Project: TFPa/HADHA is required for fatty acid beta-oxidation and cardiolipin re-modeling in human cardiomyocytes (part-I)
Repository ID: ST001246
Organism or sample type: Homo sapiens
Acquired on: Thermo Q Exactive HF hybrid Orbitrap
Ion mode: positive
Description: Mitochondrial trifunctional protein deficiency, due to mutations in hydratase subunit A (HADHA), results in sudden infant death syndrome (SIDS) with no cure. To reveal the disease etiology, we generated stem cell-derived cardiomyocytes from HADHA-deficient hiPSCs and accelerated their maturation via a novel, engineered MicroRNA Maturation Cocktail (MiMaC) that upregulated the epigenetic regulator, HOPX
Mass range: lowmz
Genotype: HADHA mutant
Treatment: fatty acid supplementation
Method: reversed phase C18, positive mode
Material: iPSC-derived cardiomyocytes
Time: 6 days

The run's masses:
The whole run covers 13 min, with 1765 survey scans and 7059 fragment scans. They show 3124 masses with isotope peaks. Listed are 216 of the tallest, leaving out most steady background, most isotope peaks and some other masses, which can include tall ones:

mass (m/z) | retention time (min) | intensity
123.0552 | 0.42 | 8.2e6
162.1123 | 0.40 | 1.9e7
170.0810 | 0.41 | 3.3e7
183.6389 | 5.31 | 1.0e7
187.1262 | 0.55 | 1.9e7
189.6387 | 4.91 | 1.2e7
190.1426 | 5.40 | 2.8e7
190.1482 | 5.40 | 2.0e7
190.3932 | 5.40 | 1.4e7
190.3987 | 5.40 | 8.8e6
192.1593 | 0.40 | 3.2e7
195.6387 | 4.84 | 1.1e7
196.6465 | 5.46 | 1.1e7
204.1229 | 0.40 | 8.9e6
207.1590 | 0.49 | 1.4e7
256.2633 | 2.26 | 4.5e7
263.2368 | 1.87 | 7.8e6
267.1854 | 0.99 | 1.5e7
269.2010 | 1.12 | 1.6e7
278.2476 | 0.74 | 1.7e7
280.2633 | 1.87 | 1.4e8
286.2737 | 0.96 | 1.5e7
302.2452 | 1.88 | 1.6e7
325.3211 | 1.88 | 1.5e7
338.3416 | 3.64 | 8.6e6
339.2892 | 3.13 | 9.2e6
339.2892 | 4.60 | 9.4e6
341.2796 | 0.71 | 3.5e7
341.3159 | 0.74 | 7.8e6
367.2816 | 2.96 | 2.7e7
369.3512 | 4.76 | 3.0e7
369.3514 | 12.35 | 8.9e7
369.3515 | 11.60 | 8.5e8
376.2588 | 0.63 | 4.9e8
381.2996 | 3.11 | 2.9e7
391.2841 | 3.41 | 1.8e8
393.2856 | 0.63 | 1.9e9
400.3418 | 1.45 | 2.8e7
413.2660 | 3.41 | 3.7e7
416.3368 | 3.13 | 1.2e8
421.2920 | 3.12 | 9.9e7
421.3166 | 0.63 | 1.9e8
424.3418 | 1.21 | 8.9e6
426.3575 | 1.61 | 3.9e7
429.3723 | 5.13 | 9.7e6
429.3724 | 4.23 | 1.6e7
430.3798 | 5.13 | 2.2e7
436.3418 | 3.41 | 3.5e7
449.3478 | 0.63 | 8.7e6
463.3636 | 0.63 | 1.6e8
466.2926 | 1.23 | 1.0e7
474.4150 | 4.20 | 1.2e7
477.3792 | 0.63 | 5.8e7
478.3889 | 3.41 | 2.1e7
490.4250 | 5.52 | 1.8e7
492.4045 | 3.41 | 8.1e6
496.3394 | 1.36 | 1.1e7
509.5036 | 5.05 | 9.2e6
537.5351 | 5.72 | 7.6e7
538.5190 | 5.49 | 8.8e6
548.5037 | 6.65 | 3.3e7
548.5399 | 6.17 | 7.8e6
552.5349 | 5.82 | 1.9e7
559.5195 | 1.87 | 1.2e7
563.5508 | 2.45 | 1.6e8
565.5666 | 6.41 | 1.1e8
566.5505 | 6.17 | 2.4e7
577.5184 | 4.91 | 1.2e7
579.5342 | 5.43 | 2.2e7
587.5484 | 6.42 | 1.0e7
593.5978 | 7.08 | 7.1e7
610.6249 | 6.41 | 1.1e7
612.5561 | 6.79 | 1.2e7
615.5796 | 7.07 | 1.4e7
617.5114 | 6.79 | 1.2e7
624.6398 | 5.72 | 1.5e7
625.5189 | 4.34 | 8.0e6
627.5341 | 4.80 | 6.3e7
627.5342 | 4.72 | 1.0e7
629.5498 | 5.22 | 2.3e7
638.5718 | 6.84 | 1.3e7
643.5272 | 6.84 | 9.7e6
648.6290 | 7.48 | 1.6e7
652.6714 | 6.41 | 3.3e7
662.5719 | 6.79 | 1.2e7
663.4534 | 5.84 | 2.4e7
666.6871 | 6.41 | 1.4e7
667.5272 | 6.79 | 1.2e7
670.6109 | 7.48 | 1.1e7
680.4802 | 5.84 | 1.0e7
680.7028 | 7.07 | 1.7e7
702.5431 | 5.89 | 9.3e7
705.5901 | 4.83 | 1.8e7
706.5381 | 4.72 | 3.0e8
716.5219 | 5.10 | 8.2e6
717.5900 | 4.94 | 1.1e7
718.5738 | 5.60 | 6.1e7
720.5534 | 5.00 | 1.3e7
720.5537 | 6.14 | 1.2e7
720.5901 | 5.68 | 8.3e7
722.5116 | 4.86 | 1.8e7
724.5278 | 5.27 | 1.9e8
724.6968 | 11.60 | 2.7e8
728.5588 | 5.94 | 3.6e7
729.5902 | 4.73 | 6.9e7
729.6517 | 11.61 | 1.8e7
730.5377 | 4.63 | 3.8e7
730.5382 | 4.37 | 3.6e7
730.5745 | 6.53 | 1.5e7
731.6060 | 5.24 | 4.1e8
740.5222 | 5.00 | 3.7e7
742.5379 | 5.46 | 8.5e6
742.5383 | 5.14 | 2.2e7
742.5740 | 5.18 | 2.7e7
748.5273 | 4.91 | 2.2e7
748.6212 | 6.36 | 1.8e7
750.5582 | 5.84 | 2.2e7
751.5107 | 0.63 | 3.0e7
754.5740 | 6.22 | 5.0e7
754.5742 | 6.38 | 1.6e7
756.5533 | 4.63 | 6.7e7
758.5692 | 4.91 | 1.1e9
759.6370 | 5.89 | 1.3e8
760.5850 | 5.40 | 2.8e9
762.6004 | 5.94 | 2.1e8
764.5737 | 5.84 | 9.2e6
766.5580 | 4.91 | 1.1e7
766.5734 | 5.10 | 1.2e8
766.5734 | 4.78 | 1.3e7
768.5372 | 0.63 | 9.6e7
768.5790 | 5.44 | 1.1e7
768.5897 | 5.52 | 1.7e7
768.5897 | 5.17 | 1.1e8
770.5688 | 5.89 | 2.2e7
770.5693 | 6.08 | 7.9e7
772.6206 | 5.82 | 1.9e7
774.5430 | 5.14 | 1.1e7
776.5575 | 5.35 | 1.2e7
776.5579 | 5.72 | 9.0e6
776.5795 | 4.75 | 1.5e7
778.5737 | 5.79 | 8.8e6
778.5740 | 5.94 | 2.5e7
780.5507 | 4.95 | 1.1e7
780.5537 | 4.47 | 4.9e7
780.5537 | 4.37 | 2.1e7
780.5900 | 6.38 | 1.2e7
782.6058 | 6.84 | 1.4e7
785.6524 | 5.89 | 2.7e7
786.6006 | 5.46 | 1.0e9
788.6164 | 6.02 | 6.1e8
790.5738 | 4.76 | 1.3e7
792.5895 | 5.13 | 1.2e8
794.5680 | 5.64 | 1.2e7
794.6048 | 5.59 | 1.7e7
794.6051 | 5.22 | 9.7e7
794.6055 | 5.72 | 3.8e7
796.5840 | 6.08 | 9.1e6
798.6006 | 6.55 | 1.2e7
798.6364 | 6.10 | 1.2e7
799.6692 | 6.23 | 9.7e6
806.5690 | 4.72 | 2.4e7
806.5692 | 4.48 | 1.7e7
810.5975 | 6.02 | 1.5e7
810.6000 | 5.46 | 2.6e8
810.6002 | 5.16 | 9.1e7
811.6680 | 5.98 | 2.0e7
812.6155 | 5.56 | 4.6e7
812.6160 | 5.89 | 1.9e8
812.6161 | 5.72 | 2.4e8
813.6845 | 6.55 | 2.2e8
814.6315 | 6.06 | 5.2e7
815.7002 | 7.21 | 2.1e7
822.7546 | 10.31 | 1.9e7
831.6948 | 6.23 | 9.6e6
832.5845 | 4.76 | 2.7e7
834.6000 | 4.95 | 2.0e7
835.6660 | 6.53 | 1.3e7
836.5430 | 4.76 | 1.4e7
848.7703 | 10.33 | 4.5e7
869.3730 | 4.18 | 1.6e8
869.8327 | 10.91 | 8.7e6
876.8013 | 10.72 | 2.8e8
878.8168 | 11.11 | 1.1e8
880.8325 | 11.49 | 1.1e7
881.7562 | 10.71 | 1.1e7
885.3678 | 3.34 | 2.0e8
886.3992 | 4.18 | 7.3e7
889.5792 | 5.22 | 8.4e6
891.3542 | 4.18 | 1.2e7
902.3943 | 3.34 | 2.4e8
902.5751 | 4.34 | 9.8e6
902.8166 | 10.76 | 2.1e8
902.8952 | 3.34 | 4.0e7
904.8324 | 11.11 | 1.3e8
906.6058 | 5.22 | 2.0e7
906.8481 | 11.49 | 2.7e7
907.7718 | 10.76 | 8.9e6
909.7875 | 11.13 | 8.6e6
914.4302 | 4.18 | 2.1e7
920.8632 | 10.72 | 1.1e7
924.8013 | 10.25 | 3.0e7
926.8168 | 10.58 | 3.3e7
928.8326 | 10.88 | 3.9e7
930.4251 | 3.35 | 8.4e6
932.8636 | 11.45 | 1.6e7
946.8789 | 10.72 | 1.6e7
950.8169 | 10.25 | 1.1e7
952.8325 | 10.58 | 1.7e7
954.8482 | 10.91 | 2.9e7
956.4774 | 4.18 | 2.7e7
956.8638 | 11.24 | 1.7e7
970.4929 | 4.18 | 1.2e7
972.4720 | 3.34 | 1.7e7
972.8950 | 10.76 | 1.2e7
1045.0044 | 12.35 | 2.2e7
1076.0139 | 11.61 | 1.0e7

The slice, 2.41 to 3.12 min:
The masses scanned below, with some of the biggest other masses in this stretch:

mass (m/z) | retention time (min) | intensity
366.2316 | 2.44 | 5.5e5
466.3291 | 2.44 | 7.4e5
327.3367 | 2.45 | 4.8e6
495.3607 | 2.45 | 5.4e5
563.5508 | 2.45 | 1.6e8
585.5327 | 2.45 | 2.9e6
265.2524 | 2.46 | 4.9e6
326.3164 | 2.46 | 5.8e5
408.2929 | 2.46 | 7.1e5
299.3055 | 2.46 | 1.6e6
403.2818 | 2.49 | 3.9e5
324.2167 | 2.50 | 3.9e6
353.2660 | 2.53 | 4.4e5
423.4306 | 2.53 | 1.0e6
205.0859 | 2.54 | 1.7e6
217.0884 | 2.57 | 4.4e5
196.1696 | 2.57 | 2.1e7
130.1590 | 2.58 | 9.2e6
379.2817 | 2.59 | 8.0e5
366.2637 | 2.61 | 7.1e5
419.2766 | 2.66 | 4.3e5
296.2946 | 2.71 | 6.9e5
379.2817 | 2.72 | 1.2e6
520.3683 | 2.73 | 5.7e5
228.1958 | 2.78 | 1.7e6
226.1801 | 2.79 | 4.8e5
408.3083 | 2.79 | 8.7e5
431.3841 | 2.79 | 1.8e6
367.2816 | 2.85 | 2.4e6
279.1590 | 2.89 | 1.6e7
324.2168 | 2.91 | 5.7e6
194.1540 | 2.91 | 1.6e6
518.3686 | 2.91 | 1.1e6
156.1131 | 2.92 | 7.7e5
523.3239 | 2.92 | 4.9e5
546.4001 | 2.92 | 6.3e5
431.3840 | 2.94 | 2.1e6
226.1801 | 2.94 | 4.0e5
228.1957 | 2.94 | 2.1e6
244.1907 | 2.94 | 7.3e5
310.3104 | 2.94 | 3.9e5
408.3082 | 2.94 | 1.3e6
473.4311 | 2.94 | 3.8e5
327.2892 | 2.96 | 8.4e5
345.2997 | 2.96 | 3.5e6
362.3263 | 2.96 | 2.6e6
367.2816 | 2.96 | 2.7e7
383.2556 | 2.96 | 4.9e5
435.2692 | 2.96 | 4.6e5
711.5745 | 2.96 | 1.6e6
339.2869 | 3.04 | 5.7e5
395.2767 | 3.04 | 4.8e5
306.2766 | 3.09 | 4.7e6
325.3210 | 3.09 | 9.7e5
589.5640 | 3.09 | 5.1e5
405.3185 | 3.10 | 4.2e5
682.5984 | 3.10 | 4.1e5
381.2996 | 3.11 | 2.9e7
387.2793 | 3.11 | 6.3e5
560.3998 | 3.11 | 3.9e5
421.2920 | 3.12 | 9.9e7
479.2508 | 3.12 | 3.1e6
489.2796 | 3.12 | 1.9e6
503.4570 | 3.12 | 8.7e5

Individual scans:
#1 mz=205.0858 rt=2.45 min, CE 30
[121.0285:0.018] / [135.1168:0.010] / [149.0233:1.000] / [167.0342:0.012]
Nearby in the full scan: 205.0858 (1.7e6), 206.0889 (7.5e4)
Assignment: Composition C12H13O3+; not identified further. May be an in-source fragment. Confidence 0.97.
Fragment ions: m/z 149.0233 C8H5O3+

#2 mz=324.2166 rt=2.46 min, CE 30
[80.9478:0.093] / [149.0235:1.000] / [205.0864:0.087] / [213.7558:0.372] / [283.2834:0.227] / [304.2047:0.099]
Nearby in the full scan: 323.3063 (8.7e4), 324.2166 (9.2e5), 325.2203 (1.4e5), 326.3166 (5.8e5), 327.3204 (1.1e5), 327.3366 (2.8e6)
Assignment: C18H30NO4+; most likely C18H26O4 as [M+NH4]+. No structure assigned. Confidence 0.91. Likely class: Benzene and substituted derivatives.
Possible structures for C18H26O4 [M+NH4]+ (probability): 1-O-butyl 2-O-hexyl benzene-1,2-dicarboxylate, CCCCCCOC(=O)c1ccccc1C(=O)OCCCC, p=0.11; not listed, p=0.89
Fragment ions: m/z 149.0235 C8H5O3+

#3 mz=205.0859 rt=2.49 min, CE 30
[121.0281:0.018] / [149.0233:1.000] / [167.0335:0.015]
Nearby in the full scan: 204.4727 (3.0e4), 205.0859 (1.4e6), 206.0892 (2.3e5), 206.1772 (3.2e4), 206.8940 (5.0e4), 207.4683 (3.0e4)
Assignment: Composition C12H13O3+; not identified further. May be an in-source fragment. Confidence 0.99.
Fragment ions: m/z 149.0233 C8H5O3+

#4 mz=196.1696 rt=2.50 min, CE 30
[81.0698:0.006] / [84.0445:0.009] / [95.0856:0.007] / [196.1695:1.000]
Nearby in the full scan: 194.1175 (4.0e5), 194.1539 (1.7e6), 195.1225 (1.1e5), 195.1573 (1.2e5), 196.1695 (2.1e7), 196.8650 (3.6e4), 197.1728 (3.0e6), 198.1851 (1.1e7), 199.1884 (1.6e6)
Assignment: Composition C12H22NO+; not identified further. Confidence 1.00.
Fragment ions: m/z 81.0698 C6H9+; m/z 84.0445 C4H6NO+; m/z 95.0856 C7H11+; m/z 196.1695 C12H22NO+ precursor

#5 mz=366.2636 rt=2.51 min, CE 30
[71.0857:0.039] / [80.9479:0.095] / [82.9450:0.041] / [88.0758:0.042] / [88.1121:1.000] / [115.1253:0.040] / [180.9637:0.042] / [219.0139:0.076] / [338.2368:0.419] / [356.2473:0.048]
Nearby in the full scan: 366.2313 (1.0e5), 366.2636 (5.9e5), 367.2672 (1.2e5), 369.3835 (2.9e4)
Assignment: Tentative composition C21H36NO4+. This scan alone may not settle the call. Confidence 0.77.
Fragment ions: m/z 88.0758 C4H10NO+; m/z 88.1121 C5H14N+

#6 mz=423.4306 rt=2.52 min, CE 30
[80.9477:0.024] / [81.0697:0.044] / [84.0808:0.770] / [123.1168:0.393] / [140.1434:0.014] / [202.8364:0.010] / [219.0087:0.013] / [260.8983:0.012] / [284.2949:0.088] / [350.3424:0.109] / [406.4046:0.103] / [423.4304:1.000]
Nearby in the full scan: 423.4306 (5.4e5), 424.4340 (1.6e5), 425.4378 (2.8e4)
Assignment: [M+H]+ of C27H54N2O; probably N-(2,2,6,6-tetramethylpiperidin-4-yl)octadecanamide, CCCCCCCCCCCCCCCCCC(=O)NC1CC(C)(C)NC(C)(C)C1 or a near isomer. Confidence 0.72. Likely class: Fatty Acyls.
Fragment ions: m/z 81.0697 C6H9+; m/z 84.0808 C5H10N+; m/z 123.1168 C9H15+; m/z 284.2949 C18H38NO+; m/z 350.3424 C23H44NO+; m/z 406.4046 C27H52NO+; m/z 423.4304 C27H55N2O+ precursor

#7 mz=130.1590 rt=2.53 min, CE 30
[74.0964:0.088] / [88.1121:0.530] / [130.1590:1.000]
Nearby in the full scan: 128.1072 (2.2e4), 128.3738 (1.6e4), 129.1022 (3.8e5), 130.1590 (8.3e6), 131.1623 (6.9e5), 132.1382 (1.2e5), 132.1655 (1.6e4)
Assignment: Composition C8H20N+; not identified further. Confidence 1.00. Likely class: Organonitrogen compounds.
Fragment ions: m/z 74.0964 C4H12N+; m/z 88.1121 C5H14N+; m/z 130.1590 C8H20N+ precursor

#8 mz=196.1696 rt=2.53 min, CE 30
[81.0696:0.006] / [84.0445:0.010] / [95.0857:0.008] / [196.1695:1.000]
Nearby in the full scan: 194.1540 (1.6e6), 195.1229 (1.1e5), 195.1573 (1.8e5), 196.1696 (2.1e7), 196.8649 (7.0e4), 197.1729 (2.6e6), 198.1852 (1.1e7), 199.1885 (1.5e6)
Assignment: Composition C12H22NO+; not identified further. Confidence 1.00.
Fragment ions: m/z 81.0696 C6H9+; m/z 84.0445 C4H6NO+; m/z 95.0857 C7H11+; m/z 196.1695 C12H22NO+ precursor

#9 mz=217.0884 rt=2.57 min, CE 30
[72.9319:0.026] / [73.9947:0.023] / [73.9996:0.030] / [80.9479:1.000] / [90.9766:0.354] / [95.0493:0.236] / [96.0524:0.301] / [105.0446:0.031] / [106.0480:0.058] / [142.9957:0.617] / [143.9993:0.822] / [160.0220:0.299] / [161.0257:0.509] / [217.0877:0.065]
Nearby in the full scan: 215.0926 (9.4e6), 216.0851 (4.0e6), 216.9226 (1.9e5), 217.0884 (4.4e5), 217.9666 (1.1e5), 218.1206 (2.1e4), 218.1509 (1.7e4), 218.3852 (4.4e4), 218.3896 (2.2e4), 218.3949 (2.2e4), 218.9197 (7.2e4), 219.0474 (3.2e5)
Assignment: Precursor loses C4H8 to 161.0257. Low-mass fragments fit 95.0493 C6H7O+.

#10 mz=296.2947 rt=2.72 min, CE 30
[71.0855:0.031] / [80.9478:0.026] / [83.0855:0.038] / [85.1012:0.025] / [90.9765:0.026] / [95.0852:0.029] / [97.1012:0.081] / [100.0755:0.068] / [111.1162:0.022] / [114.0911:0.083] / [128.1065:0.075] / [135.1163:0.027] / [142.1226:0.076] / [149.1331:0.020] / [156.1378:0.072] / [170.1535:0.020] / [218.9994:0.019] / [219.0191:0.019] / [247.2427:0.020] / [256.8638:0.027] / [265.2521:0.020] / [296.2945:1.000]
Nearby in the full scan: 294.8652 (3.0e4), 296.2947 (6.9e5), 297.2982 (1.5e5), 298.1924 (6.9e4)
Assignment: Composition C19H38NO+; not identified further. Confidence 0.99.
Fragment ions: m/z 71.0855 C5H11+; m/z 83.0855 C6H11+; m/z 85.1012 C6H13+; m/z 95.0852 C7H11+; m/z 97.1012 C7H13+; m/z 100.0755 C5H10NO+; m/z 111.1162 C8H15+; m/z 114.0911 C6H12NO+; m/z 128.1065 C7H14NO+; m/z 135.1163 C10H15+; m/z 142.1226 C8H16NO+; m/z 149.1331 C11H17+; m/z 156.1378 C9H18NO+; m/z 170.1535 C10H20NO+; m/z 247.2427 C18H31+; m/z 265.2521 C18H33O+; m/z 296.2945 C19H38NO+ precursor

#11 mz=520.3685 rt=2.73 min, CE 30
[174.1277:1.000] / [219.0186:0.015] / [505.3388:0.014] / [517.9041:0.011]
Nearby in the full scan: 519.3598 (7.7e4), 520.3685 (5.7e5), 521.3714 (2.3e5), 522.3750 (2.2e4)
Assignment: Tentative composition C36H46N3+. This scan alone may not settle the call. Confidence 0.70.
Fragment ions: m/z 174.1277 C12H16N+

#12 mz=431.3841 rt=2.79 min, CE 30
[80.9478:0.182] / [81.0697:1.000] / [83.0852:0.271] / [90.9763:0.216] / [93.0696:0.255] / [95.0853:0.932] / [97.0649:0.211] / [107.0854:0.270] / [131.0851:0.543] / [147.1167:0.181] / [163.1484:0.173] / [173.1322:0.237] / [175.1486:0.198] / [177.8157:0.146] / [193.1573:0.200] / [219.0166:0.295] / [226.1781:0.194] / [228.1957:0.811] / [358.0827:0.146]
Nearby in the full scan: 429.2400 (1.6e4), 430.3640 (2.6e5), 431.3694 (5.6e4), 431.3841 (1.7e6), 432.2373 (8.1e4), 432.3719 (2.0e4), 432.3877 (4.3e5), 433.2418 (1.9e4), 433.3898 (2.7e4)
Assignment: Tentative formulas, best first: C24H51N2O4+, score 0.80. If C24H51N2O4+: fragments: 228.1957 C13H26NO2+, 175.1486 C13H19+, 173.1322 C13H17+, 163.1484 C12H19+, 147.1167 C11H15+, 131.0851 C10H11+, 107.0854 C8H11+, 97.0649 C6H9O+, 95.0853 C7H11+, 93.0696 C7H9+, 83.0852 C6H11+, 81.0697 C6H9+.

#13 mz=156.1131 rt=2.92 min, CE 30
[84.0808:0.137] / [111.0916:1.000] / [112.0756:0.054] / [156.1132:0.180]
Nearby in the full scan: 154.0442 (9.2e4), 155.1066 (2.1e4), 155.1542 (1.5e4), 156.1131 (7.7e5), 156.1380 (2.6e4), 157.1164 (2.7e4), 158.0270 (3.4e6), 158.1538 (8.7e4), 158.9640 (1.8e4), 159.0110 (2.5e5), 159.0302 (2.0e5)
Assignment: C7H14N3O+; most likely C7H13N3O as [M+H]+. No structure assigned. Confidence 0.71. Likely class: Carboxylic acids and derivatives.
Fragment ions: m/z 84.0808 C5H10N+; m/z 111.0916 C6H11N2+; m/z 112.0756 C6H10NO+; m/z 156.1132 C7H14N3O+ precursor

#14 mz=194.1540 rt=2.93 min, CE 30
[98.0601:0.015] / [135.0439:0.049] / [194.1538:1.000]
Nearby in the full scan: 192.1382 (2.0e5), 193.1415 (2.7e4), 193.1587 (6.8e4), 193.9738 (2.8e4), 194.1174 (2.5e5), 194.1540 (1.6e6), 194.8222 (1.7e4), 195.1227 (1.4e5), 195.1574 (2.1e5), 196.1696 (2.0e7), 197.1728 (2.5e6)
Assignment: Composition C12H20NO+; not identified further. May be an in-source fragment.

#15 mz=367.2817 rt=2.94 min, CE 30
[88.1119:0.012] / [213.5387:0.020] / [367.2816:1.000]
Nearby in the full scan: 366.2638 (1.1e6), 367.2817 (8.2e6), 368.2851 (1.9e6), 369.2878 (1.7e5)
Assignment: Composition C20H40NaO4+; not identified further. This ion alone may not settle the call.

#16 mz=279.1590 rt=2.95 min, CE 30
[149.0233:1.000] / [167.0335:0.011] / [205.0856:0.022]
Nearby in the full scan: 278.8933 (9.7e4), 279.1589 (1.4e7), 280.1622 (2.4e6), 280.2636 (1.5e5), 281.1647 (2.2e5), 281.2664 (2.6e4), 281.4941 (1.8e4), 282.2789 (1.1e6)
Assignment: C16H23O4+; most likely C16H22O4 as [M+H]+. No structure assigned. Confidence 0.77. Likely class: Benzene and substituted derivatives.
Possible structures for C16H22O4 [M+H]+ (probability): Dibutyl phthalate, CCCCOC(=O)c1ccccc1C(=O)OCCCC, p=0.44; Diisobutyl phthalate, CC(C)COC(=O)c1ccccc1C(=O)OCC(C)C, p=0.10; Octyl hydrogen phthalate, CCCCCCCCOC(=O)c1ccccc1C(=O)O, p=0.07; not listed, p=0.39
Fragment ions: m/z 149.0233 C8H5O3+

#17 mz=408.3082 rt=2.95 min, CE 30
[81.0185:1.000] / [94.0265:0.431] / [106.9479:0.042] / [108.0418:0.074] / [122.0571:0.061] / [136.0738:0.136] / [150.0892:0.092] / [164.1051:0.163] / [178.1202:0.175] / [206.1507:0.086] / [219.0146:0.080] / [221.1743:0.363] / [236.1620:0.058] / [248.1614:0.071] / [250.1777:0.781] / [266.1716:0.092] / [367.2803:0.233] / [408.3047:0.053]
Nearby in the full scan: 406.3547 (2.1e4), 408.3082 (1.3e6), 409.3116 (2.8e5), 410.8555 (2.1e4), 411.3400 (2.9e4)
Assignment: Tentative formulas, best first: C22H43NNaO4+, score 0.13.

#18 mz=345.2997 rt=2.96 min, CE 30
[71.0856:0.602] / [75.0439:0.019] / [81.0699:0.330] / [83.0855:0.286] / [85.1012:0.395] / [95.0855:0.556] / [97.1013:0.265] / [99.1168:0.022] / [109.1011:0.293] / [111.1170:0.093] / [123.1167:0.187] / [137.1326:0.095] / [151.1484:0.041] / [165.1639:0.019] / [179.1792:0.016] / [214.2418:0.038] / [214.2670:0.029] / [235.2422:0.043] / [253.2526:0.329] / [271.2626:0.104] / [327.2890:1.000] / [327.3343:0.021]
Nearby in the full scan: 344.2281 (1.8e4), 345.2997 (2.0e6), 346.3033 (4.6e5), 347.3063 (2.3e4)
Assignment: Comes out with scan 15, and together they fit one molecule, C20H40O4, as [M+Na]+ there and [M+H]+ here. Probably MG 17:0, C20H40O4, as [M+H]+. Confidence 0.76.
Fragment ions: m/z 71.0856 C5H11+; m/z 81.0699 C6H9+; m/z 83.0855 C6H11+; m/z 85.1012 C6H13+; m/z 95.0855 C7H11+; m/z 97.1013 C7H13+; m/z 109.1011 C8H13+; m/z 111.1170 C8H15+; m/z 123.1167 C9H15+; m/z 137.1326 C10H17+; m/z 151.1484 C11H19+; m/z 235.2422 C17H31+; m/z 253.2526 C17H33O+; m/z 271.2626 C17H35O2+; m/z 327.2890 C20H39O3+

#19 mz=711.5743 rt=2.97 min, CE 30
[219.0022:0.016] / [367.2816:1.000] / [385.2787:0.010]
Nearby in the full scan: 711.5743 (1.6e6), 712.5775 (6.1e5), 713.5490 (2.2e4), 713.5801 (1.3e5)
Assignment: Elutes with scan 18, and the two masses fit one molecule, C20H40O4, as [M+H]+ there and [2M+Na]+ here. Probably MG 17:0, C20H40O4, as [2M+Na]+. This ion alone may not settle the call. Confidence 0.86.
Fragment ions: m/z 367.2816 C20H40NaO4+

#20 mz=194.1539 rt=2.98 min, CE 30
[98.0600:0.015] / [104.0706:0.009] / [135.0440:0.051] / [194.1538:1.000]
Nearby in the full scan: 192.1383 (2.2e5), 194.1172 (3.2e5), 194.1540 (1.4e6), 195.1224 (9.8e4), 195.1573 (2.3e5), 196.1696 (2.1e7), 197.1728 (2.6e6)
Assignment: Composition C12H20NO+; not identified further. May be an in-source fragment.

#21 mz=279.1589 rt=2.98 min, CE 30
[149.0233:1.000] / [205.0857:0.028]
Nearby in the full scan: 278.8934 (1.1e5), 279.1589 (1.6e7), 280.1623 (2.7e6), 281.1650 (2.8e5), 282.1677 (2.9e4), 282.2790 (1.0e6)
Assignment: Tentatively Dibutyl phthalate, CCCCOC(=O)c1ccccc1C(=O)OCCCC or a related isomer (C16H22O4, [M+H]+). Confidence 0.61. Likely class: Benzene and substituted derivatives.
Possible structures for C16H22O4 [M+H]+ (probability): Dibutyl phthalate, CCCCOC(=O)c1ccccc1C(=O)OCCCC, p=0.44; Diisobutyl phthalate, CC(C)COC(=O)c1ccccc1C(=O)OCC(C)C, p=0.05; Octyl hydrogen phthalate, CCCCCCCCOC(=O)c1ccccc1C(=O)O, p=0.05; Butyl isobutyl phthalate, CCCCOC(=O)c1ccccc1C(=O)OCC(C)C, p=0.04; not listed, p=0.42
Fragment ions: m/z 149.0233 C8H5O3+

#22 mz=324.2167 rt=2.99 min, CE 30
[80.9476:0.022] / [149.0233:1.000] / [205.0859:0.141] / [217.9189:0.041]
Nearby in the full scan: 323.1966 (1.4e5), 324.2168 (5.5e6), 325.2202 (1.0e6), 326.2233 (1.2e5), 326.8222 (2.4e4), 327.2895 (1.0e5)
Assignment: C18H30NO4+; most likely C18H26O4 as [M+NH4]+. No structure assigned. Confidence 0.98. Likely class: Benzene and substituted derivatives.
Possible structures for C18H26O4 [M+NH4]+ (probability): 1-O-butyl 2-O-hexyl benzene-1,2-dicarboxylate, CCCCCCOC(=O)c1ccccc1C(=O)OCCCC, p=0.12; not listed, p=0.88
Fragment ions: m/z 149.0233 C8H5O3+

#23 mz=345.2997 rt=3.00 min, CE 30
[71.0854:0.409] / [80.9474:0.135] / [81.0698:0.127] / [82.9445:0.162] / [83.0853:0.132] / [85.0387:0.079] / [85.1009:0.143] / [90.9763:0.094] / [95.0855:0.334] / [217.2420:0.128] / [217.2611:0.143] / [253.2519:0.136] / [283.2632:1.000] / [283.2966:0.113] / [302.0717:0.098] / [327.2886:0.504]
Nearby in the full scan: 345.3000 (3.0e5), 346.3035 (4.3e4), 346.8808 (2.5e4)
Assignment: Elutes with scan 15, and together they fit one molecule, C20H40O4, as [M+Na]+ there and [M+H]+ here. A weak lead: MG 17:0, C20H40O4, [M+H]+. Confidence 0.64.
Fragment ions: m/z 71.0854 C5H11+; m/z 81.0698 C6H9+; m/z 83.0853 C6H11+; m/z 85.1009 C6H13+; m/z 95.0855 C7H11+; m/z 253.2519 C17H33O+; m/z 283.2632 C18H35O2+; m/z 327.2886 C20H39O3+

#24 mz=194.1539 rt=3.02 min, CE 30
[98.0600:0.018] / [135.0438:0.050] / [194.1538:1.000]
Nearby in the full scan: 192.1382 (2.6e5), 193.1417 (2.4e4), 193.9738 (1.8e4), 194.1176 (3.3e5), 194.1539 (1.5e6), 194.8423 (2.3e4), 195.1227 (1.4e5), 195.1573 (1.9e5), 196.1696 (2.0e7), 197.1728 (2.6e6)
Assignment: Composition C12H20NO+; not identified further. May be an in-source fragment.

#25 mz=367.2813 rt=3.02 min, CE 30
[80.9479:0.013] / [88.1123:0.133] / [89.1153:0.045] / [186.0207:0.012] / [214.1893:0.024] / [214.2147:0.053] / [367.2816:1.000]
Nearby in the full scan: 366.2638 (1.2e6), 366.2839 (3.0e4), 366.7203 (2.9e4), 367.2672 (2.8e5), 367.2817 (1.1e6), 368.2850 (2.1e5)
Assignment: Comes out with scan 18, and together they fit one molecule, C20H40O4, as [M+H]+ there and [M+Na]+ here. The ion is then C20H40NaO4+.

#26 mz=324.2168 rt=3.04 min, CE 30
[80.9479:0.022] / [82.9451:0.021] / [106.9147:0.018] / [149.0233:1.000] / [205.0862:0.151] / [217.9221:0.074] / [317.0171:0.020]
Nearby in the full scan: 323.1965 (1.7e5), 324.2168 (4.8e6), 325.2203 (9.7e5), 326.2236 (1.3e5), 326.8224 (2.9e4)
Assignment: C18H30NO4+; most likely C18H26O4 as [M+NH4]+. No structure assigned. Confidence 0.97. Likely class: Benzene and substituted derivatives.
Possible structures for C18H26O4 [M+NH4]+ (probability): 1-O-butyl 2-O-hexyl benzene-1,2-dicarboxylate, CCCCCCOC(=O)c1ccccc1C(=O)OCCCC, p=0.12; not listed, p=0.88
Fragment ions: m/z 149.0233 C8H5O3+

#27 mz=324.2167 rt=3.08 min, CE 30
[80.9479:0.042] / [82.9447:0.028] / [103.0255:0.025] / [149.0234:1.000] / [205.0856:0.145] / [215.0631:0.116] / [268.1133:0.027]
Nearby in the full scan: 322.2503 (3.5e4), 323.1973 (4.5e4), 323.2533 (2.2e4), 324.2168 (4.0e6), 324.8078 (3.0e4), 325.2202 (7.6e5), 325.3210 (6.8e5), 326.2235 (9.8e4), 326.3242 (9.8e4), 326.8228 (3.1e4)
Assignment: C18H30NO4+; most likely C18H26O4 as [M+NH4]+. No structure assigned. Confidence 0.97. Likely class: Benzene and substituted derivatives.
Possible structures for C18H26O4 [M+NH4]+ (probability): 1-O-butyl 2-O-hexyl benzene-1,2-dicarboxylate, CCCCCCOC(=O)c1ccccc1C(=O)OCCCC, p=0.12; not listed, p=0.88
Fragment ions: m/z 149.0234 C8H5O3+

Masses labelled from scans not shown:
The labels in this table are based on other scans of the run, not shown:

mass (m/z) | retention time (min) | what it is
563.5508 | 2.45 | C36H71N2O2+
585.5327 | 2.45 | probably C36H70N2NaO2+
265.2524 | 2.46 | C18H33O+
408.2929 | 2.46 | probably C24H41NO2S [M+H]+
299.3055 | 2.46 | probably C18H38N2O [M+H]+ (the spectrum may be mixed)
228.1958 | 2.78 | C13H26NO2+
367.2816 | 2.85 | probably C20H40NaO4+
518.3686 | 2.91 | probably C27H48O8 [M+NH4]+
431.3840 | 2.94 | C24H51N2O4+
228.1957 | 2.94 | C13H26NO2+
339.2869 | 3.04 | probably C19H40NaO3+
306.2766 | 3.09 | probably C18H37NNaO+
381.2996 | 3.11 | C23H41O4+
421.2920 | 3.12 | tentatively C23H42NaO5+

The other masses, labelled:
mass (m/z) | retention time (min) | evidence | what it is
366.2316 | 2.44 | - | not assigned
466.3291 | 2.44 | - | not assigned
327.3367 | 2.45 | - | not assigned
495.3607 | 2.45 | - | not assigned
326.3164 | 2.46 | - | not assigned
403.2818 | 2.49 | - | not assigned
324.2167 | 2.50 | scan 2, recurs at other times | probably C18H26O4 [M+NH4]+ (perhaps background, or a peak's tail)
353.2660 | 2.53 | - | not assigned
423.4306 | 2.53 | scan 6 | likely N-(2,2,6,6-tetramethylpiperidin-4-yl)octadecanamide or an isomer, C27H54N2O [M+H]+, usually a lab contaminant
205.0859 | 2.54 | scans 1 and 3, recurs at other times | C12H13O3+ (perhaps background, or a peak's tail)
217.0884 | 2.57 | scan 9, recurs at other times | not assigned (perhaps background, or a peak's tail)
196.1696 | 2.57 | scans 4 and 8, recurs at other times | C12H22NO+ (perhaps background, or a peak's tail)
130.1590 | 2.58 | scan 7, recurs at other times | C8H20N+ (perhaps background, or a peak's tail)
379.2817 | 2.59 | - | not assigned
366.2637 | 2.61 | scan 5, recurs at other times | tentatively C21H36NO4+ (perhaps background, or a peak's tail)
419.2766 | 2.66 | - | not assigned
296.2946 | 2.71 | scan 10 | C19H38NO+
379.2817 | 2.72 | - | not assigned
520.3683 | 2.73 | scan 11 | tentatively C36H46N3+
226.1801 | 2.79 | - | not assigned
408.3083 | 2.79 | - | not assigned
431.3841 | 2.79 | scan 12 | not assigned
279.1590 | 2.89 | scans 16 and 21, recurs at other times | tentatively Dibutyl phthalate or an isomer, C16H22O4 [M+H]+, usually a lab contaminant (perhaps background, or a peak's tail)
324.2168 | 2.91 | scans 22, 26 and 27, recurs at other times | probably C18H26O4 [M+NH4]+ (perhaps background, or a peak's tail)
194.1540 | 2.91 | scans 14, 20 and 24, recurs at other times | probably C12H20NO+ (perhaps background, or a peak's tail)
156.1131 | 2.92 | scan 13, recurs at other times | probably C7H13N3O [M+H]+ (perhaps background, or a peak's tail)
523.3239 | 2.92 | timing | probably [M+Na]+ of the molecule that gives 518.3686 (C27H48O8)
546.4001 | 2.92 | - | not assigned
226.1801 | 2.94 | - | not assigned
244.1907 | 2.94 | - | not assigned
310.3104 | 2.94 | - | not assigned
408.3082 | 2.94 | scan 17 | not assigned
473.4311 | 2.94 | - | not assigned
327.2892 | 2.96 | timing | probably [M+H-H2O]+ of the molecule that gives 345.2997 (likely MG 17:0)
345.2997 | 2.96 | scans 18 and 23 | likely MG 17:0, C20H40O4 [M+H]+
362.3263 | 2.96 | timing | probably [M+NH4]+ of the molecule that gives 345.2997 (likely MG 17:0)
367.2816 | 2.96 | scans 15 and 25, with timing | probably [M+Na]+ of the molecule that gives 345.2997 (likely MG 17:0)
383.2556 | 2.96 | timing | probably [M+K]+ of the molecule that gives 345.2997 (likely MG 17:0)
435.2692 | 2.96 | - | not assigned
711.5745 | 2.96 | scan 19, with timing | probably [2M+Na]+ of the molecule that gives 345.2997 (likely MG 17:0)
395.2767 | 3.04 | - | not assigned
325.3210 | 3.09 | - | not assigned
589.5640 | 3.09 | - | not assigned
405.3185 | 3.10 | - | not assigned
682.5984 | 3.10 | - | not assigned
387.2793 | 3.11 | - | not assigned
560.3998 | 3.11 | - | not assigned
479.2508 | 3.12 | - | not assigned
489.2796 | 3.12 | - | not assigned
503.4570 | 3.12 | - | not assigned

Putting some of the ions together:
- At 2.91 min, 2 masses probably come from one molecule, C27H48O8: 518.3686 [M+NH4]+ and 523.3239 [M+Na]+.
- At 2.96 min, 6 masses probably come from one molecule, likely MG 17:0 (C20H40O4): 345.2997 [M+H]+, 367.2816 [M+Na]+, 362.3263 [M+NH4]+, 383.2556 [M+K]+, 327.2892 [M+H-H2O]+ and 711.5745 [2M+Na]+.